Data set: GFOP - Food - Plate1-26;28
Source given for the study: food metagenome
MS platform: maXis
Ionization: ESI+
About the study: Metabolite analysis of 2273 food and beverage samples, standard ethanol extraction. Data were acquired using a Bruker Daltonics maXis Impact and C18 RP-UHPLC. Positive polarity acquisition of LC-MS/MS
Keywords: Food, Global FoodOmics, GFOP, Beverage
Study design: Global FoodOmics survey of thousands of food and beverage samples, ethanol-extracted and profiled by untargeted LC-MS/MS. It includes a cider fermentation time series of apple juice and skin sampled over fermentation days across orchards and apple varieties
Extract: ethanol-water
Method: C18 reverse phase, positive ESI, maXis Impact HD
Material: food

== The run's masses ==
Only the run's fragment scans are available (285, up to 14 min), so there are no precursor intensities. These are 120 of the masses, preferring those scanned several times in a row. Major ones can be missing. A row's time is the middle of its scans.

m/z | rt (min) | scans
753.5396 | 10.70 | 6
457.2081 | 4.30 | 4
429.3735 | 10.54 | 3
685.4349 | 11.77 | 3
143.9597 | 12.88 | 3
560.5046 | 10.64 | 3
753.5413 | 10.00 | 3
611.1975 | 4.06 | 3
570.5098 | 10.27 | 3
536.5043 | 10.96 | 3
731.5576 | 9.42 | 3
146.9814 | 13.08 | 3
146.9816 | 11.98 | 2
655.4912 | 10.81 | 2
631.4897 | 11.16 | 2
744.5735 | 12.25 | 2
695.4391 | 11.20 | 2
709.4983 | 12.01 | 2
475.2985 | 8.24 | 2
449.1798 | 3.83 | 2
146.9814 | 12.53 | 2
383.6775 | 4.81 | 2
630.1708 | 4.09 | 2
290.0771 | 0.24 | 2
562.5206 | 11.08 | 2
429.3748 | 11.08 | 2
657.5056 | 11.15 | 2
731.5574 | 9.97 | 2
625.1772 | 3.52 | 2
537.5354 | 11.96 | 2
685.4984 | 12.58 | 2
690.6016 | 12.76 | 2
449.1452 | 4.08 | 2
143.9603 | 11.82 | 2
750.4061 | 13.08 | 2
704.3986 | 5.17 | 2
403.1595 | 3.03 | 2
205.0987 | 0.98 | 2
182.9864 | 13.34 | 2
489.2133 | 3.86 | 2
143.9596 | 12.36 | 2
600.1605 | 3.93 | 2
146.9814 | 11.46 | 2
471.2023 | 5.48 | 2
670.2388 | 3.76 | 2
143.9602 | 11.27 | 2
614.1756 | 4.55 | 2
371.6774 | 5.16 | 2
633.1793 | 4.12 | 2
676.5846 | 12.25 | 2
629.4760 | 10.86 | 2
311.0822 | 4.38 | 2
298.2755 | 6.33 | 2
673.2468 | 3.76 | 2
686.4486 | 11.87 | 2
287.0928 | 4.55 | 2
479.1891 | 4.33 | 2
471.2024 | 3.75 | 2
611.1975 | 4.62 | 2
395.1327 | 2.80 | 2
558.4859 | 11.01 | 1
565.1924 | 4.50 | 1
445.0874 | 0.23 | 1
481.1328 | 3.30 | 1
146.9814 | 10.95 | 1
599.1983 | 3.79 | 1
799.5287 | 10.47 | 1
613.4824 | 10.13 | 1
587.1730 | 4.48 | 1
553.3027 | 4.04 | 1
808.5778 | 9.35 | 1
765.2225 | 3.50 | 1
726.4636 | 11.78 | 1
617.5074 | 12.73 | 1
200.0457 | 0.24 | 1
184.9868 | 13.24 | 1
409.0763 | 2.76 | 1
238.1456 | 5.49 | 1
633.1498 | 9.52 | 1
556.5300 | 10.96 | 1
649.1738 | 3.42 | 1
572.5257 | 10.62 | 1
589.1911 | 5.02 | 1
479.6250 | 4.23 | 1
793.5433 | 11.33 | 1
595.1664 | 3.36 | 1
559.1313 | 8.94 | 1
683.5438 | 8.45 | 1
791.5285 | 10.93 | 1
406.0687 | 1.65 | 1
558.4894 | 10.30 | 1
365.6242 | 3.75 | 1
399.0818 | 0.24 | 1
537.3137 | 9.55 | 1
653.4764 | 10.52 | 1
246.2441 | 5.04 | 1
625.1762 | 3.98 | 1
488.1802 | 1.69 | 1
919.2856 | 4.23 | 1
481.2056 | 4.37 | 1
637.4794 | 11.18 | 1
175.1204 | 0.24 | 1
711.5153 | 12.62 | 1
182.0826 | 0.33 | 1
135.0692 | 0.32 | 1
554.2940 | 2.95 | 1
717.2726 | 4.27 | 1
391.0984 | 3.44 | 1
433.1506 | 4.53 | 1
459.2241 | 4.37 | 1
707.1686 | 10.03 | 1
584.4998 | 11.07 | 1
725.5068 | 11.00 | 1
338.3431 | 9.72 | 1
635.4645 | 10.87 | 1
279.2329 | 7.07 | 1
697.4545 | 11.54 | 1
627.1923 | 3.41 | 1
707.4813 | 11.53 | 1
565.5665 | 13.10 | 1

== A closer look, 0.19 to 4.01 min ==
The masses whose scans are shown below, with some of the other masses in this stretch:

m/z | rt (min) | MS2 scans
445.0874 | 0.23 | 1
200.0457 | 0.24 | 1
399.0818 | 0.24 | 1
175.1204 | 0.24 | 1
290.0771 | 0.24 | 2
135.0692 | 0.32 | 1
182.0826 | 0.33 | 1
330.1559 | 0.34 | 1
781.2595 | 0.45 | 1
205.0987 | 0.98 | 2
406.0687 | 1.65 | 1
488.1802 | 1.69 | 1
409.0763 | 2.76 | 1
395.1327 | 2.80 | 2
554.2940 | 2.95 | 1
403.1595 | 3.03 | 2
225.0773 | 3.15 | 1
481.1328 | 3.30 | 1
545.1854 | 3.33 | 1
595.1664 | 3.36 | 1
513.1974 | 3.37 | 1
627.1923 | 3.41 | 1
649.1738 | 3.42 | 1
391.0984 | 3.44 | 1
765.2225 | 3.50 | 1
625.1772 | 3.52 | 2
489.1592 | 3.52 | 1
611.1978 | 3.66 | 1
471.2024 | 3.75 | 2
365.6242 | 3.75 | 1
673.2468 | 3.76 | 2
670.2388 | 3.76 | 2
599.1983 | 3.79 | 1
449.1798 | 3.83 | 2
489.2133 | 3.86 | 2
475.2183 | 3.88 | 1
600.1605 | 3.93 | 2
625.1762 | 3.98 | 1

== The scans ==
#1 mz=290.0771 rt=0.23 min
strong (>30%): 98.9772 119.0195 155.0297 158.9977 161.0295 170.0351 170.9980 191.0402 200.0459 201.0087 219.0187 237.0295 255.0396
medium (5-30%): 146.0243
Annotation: Losses from the precursor: H2O + NH3 to 255.0396. Formula: undetermined. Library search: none.

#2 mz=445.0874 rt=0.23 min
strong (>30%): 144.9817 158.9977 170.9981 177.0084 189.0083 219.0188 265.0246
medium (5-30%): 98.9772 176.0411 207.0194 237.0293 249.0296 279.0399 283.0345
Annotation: Losses from the precursor: C6H10O5 to 283.0345, C6H12O6 to 265.0246. Formula candidates: C16H21N4O7S2+, score 0.09. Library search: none.

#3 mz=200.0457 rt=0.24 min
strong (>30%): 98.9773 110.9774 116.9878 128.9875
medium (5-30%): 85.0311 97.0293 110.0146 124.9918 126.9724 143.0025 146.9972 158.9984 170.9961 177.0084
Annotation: Likely calcium adduct ion: CaC4H13N2O3Na+.

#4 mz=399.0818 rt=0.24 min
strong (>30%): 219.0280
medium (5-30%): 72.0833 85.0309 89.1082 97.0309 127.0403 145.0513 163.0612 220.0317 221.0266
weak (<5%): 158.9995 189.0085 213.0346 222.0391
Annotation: Small ions: 89.1082 C4H13N2+. Formula candidates: C13H16N6O7P+, score 0.10. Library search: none.

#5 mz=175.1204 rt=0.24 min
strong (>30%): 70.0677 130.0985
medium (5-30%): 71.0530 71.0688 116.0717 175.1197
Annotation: Losses from the precursor: CH3NO to 130.0985. Fragment formulas: 130.0985 C5H12N3O+, 116.0717 C5H10NO2+. [M+H]+ of C6H14N4O2, probably Arginine, NC(N)=NCCCC(N)C(=O)O. Some main peaks are unassigned, so the spectrum may be mixed.

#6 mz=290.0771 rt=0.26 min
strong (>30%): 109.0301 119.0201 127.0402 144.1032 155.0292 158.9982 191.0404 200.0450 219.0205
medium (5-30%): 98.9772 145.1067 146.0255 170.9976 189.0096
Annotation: Formula: undetermined. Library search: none.

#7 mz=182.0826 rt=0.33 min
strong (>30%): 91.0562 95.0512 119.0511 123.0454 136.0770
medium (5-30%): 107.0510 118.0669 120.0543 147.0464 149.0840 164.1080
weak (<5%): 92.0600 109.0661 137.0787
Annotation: Neutral losses: CH2O2 (formic acid (or H2O + CO)) to 136.0770, C2H5NO2 (glycine) to 107.0510. Diagnostic: 136.0770 tyrosine immonium, 107.0510 hydroxybenzyl, 91.0562 benzyl/tropylium. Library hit: Tyrosine; C9H11NO3; [M+H]+; NC(Cc1ccc(O)cc1)C(=O)O.

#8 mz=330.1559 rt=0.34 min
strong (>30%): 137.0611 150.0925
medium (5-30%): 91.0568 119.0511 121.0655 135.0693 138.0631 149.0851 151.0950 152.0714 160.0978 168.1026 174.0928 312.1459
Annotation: Losses from the precursor: C6H10O5 to 168.1026, C6H12O6 to 150.0925. Fragment formulas: 168.1026 C9H14NO2+, 150.0925 C9H12NO+, 137.0611 C8H9O2+. Best ion formula, uncertain: C15H24NO7+.

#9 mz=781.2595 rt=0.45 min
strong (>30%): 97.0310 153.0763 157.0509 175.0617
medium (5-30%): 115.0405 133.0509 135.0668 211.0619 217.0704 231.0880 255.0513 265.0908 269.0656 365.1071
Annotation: Fragment formulas: 175.0617 C7H11O5+, 153.0763 C5H13O5+. Best ion formula, uncertain: C29H49O24+.

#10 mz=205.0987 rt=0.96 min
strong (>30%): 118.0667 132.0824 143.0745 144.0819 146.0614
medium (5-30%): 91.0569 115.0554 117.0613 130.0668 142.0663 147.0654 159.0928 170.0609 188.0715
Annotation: Fragments: 146.0614 C9H8NO+, 118.0667 C8H8N+. Neutral formula C11H12N2O2 ([M+H]+); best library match Tryptophan, SMILES NC(Cc1c[nH]c2ccccc12)C(=O)O.

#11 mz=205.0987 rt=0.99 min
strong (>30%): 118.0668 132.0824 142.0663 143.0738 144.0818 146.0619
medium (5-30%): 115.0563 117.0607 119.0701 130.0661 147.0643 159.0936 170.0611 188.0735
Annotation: Fragments: 146.0619 C9H8NO+, 144.0818 C10H10N+, 132.0824 C9H10N+, 118.0668 C8H8N+. Neutral formula C11H12N2O2 ([M+H]+); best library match Tryptophan, SMILES c1cccc2[nH]cc(CC(N)C(=O)O)c12.

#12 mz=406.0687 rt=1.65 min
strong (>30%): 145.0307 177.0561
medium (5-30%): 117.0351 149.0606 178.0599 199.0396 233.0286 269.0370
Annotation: Best ion formula, uncertain: C13H22NNaO8PS+. This ion alone may not settle the call.

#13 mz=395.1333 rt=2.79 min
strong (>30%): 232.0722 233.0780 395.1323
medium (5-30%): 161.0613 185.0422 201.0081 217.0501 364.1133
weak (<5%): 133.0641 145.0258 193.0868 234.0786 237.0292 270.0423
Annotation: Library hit: Syringin; C17H24O9; [M+Na]+; OC1C(CO)OC(Oc2c(OC)cc(C=CCO)cc2OC)C(O)C1O. Isomers are not excluded.

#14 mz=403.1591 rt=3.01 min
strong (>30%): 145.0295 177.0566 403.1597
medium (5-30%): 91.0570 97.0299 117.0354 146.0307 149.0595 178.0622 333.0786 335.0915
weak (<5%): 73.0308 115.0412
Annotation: Formula: undetermined. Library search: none.

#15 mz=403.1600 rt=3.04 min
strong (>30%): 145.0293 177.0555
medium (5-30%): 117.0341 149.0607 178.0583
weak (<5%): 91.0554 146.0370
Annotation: Best ion formula, uncertain: C18H27O10+. This ion alone may not settle the call.

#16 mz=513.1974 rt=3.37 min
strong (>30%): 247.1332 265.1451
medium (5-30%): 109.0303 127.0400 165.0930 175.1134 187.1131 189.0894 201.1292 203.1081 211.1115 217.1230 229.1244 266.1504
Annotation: Losses from the precursor: C12H20O10 to 189.0894. Assigned product ions: 265.1451 C15H21O4+, 247.1332 C15H19O3+. Likely formula C24H32O12 ([M+H]+, ion C24H33O12+).

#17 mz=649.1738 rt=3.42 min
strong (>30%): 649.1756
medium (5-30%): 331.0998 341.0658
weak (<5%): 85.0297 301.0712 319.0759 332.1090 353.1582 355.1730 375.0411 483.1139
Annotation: Likely formula C28H34O16 ([M+Na]+, ion C28H34NaO16+). A better scan would help confirm this.
Structure candidates for C28H34O16 [M+Na]+, most likely first:
  COc1cc(O)c(C2CC(=O)c3c(O)cc(OC4OC(COC5OC(C)C(O)C(O)C5O)C(O)C(O)C4O)cc3O2)cc1O: 6%
  COc1c(O)cc(C2CC(=O)c3c(O)cc(OC4OC(COC5OC(C)C(O)C(O)C5O)C(O)C(O)C4O)cc3O2)cc1O (in silico): 6%
  something else: 88%

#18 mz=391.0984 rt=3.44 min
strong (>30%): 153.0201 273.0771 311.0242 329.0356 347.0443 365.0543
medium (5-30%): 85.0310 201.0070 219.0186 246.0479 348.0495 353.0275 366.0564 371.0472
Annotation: Best ion formula, uncertain: C17H20NaO9+. A better scan would help confirm this. Some main peaks are unassigned, so the spectrum may be mixed.

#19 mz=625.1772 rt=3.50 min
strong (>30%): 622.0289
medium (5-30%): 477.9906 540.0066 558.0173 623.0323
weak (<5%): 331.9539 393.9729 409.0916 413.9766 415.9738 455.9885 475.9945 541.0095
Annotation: The ion is C28H33O16+. Some main peaks are unassigned, so the spectrum may be mixed.

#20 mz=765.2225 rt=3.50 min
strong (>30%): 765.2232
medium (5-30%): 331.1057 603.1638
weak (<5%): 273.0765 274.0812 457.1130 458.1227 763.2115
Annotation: Tentatively CC1OC(OC2C(Oc3cc(O)c4c(c3)OC(c3ccc(OC5OC(CO)C(O)C(O)C5O)cc3)CC4=O)OC(CO)C(O)C2O)C(O)C(O)C1O or a related isomer (C33H42O19, [M+Na]+).
Structure candidates for C33H42O19 [M+Na]+, most likely first:
  CC1OC(OC2C(Oc3cc(O)c4c(c3)OC(c3ccc(OC5OC(CO)C(O)C(O)C5O)cc3)CC4=O)OC(CO)C(O)C2O)C(O)C(O)C1O: 8%
  CC1OC(OCC2OC(Oc3cc(O)c4c(c3)OC(c3ccc(OC5OC(CO)C(O)C(O)C5O)cc3)CC4=O)C(O)C(O)C2O)C(O)C(O)C1O: 5%
  something else: 87%

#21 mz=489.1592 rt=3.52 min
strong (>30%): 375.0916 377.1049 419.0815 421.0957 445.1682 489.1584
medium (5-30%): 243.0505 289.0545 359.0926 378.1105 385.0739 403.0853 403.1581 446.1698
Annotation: Losses from the precursor: CO2 to 445.1682, C5H8 to 421.0957, C3H2O3 to 403.1581. Formula: undetermined. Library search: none.

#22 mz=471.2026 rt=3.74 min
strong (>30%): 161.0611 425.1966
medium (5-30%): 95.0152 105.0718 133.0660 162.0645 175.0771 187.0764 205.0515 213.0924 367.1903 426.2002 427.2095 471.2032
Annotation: The precursor loses CH2O2 (formic acid (or H2O + CO)) to 425.1966. Tentative: Limonin (C26H30O8, [M+H]+), CC1(C)OC2CC(=O)OCC23C1CC(=O)C1(C)C3CCC2(C)C(c3ccoc3)OC(=O)C3OC321, or a close isomer.

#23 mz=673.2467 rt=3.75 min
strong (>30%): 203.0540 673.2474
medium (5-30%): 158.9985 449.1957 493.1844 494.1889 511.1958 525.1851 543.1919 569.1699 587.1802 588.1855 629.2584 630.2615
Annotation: Losses from the precursor: CO2 to 629.2584, C6H10O5 to 511.1958, C6H12O6 to 493.1844. Peaks explained: 629.2584 C31H42NaO12+, 493.1844 C26H30NaO8+, 203.0540 C6H12NaO6+. Tentatively CC1(C)OC2CC(=O)OCC23C1CC(=O)C1(C)C3CCC(C)(C(OC2OC(CO)C(O)C(O)C2O)c2ccoc2)C12OC2C(=O)O or a related isomer (C32H42O14, [M+Na]+).

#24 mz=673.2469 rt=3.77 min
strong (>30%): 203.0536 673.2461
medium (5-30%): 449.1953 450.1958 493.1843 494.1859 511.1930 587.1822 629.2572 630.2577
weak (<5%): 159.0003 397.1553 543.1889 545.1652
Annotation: Losses from the precursor: CO2 to 629.2572, C6H10O5 to 511.1930, C6H12O6 to 493.1843. Tentatively CC1(C)OC2CC(=O)OCC23C1CC(=O)C1(C)C3CCC(C)(C(OC2OC(CO)C(O)C(O)C2O)c2ccoc2)C12OC2C(=O)O or a related isomer (C32H42O14, [M+Na]+).

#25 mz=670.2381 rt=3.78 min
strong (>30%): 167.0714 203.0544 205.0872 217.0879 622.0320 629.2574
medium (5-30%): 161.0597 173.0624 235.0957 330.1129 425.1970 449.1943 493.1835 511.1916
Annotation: Assigned ions: 425.1970 C25H29O6+, 217.0879 C13H13O3+, 205.0872 C12H13O3+, 173.0624 C11H9O2+, 167.0714 C9H11O3+, 161.0597 C10H9O2+. Best ion formula, uncertain: C30H40NO16+.

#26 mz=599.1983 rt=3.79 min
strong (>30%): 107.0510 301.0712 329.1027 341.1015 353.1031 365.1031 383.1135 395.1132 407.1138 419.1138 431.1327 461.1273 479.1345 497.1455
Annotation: Assigned ions: 431.1327 C22H23O9+, 419.1138 C24H19O7+, 107.0510 C7H7O+. [M+H]+ of C27H34O15, probably Phloretin + C-Hex, C-Hex, O=C(CCc1ccc(O)cc1)c1c(O)c(C2OC(CO)C(O)C(O)C2O)c(O)c(C2OC(CO)C(O)C(O)C2O)c1O. Likely class: Linear 1,3-diarylpropanoids.
Structure candidates for C27H34O15 [M+H]+, most likely first:
  Phloretin + C-Hex, C-Hex, O=C(CCc1ccc(O)cc1)c1c(O)c(C2OC(CO)C(O)C(O)C2O)c(O)c(C2OC(CO)C(O)C(O)C2O)c1O: 75%
  O=C(CCc1cc(C2OC(CO)C(O)C(O)C2O)c(O)c(C2OC(CO)C(O)C(O)C2O)c1)c1c(O)cc(O)cc1O: 4%
  something else: 21%

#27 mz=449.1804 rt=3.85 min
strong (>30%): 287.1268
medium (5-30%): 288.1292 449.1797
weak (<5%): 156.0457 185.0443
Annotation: Likely formula C21H30O9 ([M+Na]+, ion C21H30NaO9+).

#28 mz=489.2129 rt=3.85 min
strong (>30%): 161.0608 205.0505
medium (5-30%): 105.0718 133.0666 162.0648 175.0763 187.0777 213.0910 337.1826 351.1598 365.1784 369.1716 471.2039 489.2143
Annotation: Losses from the precursor: H2O to 471.2039. Assigned product ions: 471.2039 C26H31O8+, 337.1826 C22H25O3+, 205.0505 C11H9O4+, 175.0763 C11H11O2+, 161.0608 C10H9O2+, 133.0666 C9H9O+. Likely formula C26H32O9 ([M+H]+, ion C26H33O9+).
Structure candidates for C26H32O9 [M+H]+, most likely first:
  CC1(C)OC(=O)CC(O)C2(C)C1CC(=O)C1(C)C2C(O)CC2(C)C(c3ccoc3)OC(=O)C3OC321: 47%
  Ichangin, CC(C)(O)C1CC(=O)C2(C)C(CCC3(C)C(c4ccoc4)OC(=O)C4OC432)C12COC(=O)CC2O: 4%
  something else: 49%

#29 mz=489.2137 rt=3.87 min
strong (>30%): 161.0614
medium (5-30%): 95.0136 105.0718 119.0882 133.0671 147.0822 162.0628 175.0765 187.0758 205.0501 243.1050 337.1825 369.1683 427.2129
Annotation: Peaks explained: 161.0614 C10H9O2+, 147.0822 C10H11O+, 133.0671 C9H9O+. Likely formula C26H32O9 ([M+H]+, ion C26H33O9+).
Structure candidates for C26H32O9 [M+H]+, most likely first:
  isolimonoic acid, CC1(C)OCC2(C(O)CC(=O)O)C1CC(=O)C1(C)C2CCC2(C)C(c3ccoc3)OC(=O)C3OC321: 8%
  Ichangin, CC(C)(O)C1CC(=O)C2(C)C(CCC3(C)C(c4ccoc4)OC(=O)C4OC432)C12COC(=O)CC2O: 6%
  Limonoate A-ring-lactone, CC1(C)OC2CC(=O)OCC23C1CC(=O)C1(C)C3CCC(C)(C(O)c2ccoc2)C12OC2C(=O)O: 5%
  something else: 81%

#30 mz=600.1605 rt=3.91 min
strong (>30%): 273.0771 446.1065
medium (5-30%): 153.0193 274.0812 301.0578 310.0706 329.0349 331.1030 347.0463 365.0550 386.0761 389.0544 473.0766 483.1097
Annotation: Formula candidates: C25H30NO16+, score 0.36. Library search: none.

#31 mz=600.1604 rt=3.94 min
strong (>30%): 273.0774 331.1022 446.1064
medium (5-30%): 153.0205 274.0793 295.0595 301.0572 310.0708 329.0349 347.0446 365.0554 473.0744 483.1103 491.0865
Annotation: Formula candidates: C25H30NO16+, score 0.36. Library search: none.

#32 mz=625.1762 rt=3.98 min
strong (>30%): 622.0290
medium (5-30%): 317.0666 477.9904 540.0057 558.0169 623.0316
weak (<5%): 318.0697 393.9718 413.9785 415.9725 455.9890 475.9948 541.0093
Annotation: The ion is C28H33O16+. Some main peaks are unassigned, so the spectrum may be mixed.

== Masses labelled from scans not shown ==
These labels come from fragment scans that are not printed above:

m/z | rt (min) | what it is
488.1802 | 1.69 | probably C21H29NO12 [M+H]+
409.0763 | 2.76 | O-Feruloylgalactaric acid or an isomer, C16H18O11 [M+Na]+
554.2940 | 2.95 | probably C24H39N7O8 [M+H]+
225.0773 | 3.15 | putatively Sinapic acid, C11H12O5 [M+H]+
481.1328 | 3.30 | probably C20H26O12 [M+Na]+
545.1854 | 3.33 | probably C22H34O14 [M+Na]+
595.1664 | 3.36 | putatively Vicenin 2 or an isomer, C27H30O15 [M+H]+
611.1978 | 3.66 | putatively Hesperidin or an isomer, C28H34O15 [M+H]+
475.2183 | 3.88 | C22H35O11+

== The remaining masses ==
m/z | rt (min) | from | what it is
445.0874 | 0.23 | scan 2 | no label
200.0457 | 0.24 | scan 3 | probably a calcium adduct ion
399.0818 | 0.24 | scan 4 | no label
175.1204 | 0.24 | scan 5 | likely Arginine, C6H14N4O2 [M+H]+ (the spectrum may be mixed)
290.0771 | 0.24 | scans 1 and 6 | no label
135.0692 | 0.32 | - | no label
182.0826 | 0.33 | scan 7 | putatively Tyrosine, C9H11NO3 [M+H]+
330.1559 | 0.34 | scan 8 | tentatively C15H24NO7+
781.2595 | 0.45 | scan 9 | tentatively C29H49O24+
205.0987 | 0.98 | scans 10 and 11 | putatively Tryptophan, C11H12N2O2 [M+H]+
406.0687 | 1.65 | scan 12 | tentatively C13H22NNaO8PS+
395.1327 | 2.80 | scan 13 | putatively Syringin or an isomer, C17H24O9 [M+Na]+
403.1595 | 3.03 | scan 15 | tentatively C18H27O10+
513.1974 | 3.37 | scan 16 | probably C24H32O12 [M+H]+
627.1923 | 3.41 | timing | probably [M+H]+ of the molecule that gives 649.1738 (C28H34O16)
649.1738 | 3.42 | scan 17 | probably C28H34O16 [M+Na]+
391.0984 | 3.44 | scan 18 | tentatively C17H20NaO9+ (the spectrum may be mixed)
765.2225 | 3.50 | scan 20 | tentatively CC1OC(OC2C(Oc3cc(O)c4c(c3)OC(c3ccc(OC5OC(CO)C(O)C(O)C5O)cc3)CC4=O)OC(CO)C(O)C2O)C(O)C(O)C1O or an isomer, C33H42O19 [M+Na]+
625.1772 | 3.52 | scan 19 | probably C28H33O16+ (the spectrum may be mixed)
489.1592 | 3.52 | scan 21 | no label
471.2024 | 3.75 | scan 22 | tentatively Limonin or an isomer, C26H30O8 [M+H]+
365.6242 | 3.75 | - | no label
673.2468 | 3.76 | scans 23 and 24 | tentatively CC1(C)OC2CC(=O)OCC23C1CC(=O)C1(C)C3CCC(C)(C(OC2OC(CO)C(O)C(O)C2O)c2ccoc2)C12OC2C(=O)O or an isomer, C32H42O14 [M+Na]+
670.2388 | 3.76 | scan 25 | tentatively C30H40NO16+
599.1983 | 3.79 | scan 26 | likely Phloretin + C-Hex, C-Hex, C27H34O15 [M+H]+
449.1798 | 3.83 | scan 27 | probably C21H30O9 [M+Na]+
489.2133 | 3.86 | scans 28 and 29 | probably C26H32O9 [M+H]+
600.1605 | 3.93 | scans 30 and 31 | no label
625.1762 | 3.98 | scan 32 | probably C28H33O16+ (the spectrum may be mixed)

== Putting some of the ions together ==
- At 3.42 min, 2 masses probably come from one molecule, C28H34O16: 649.1738 [M+Na]+ and 627.1923 [M+H]+.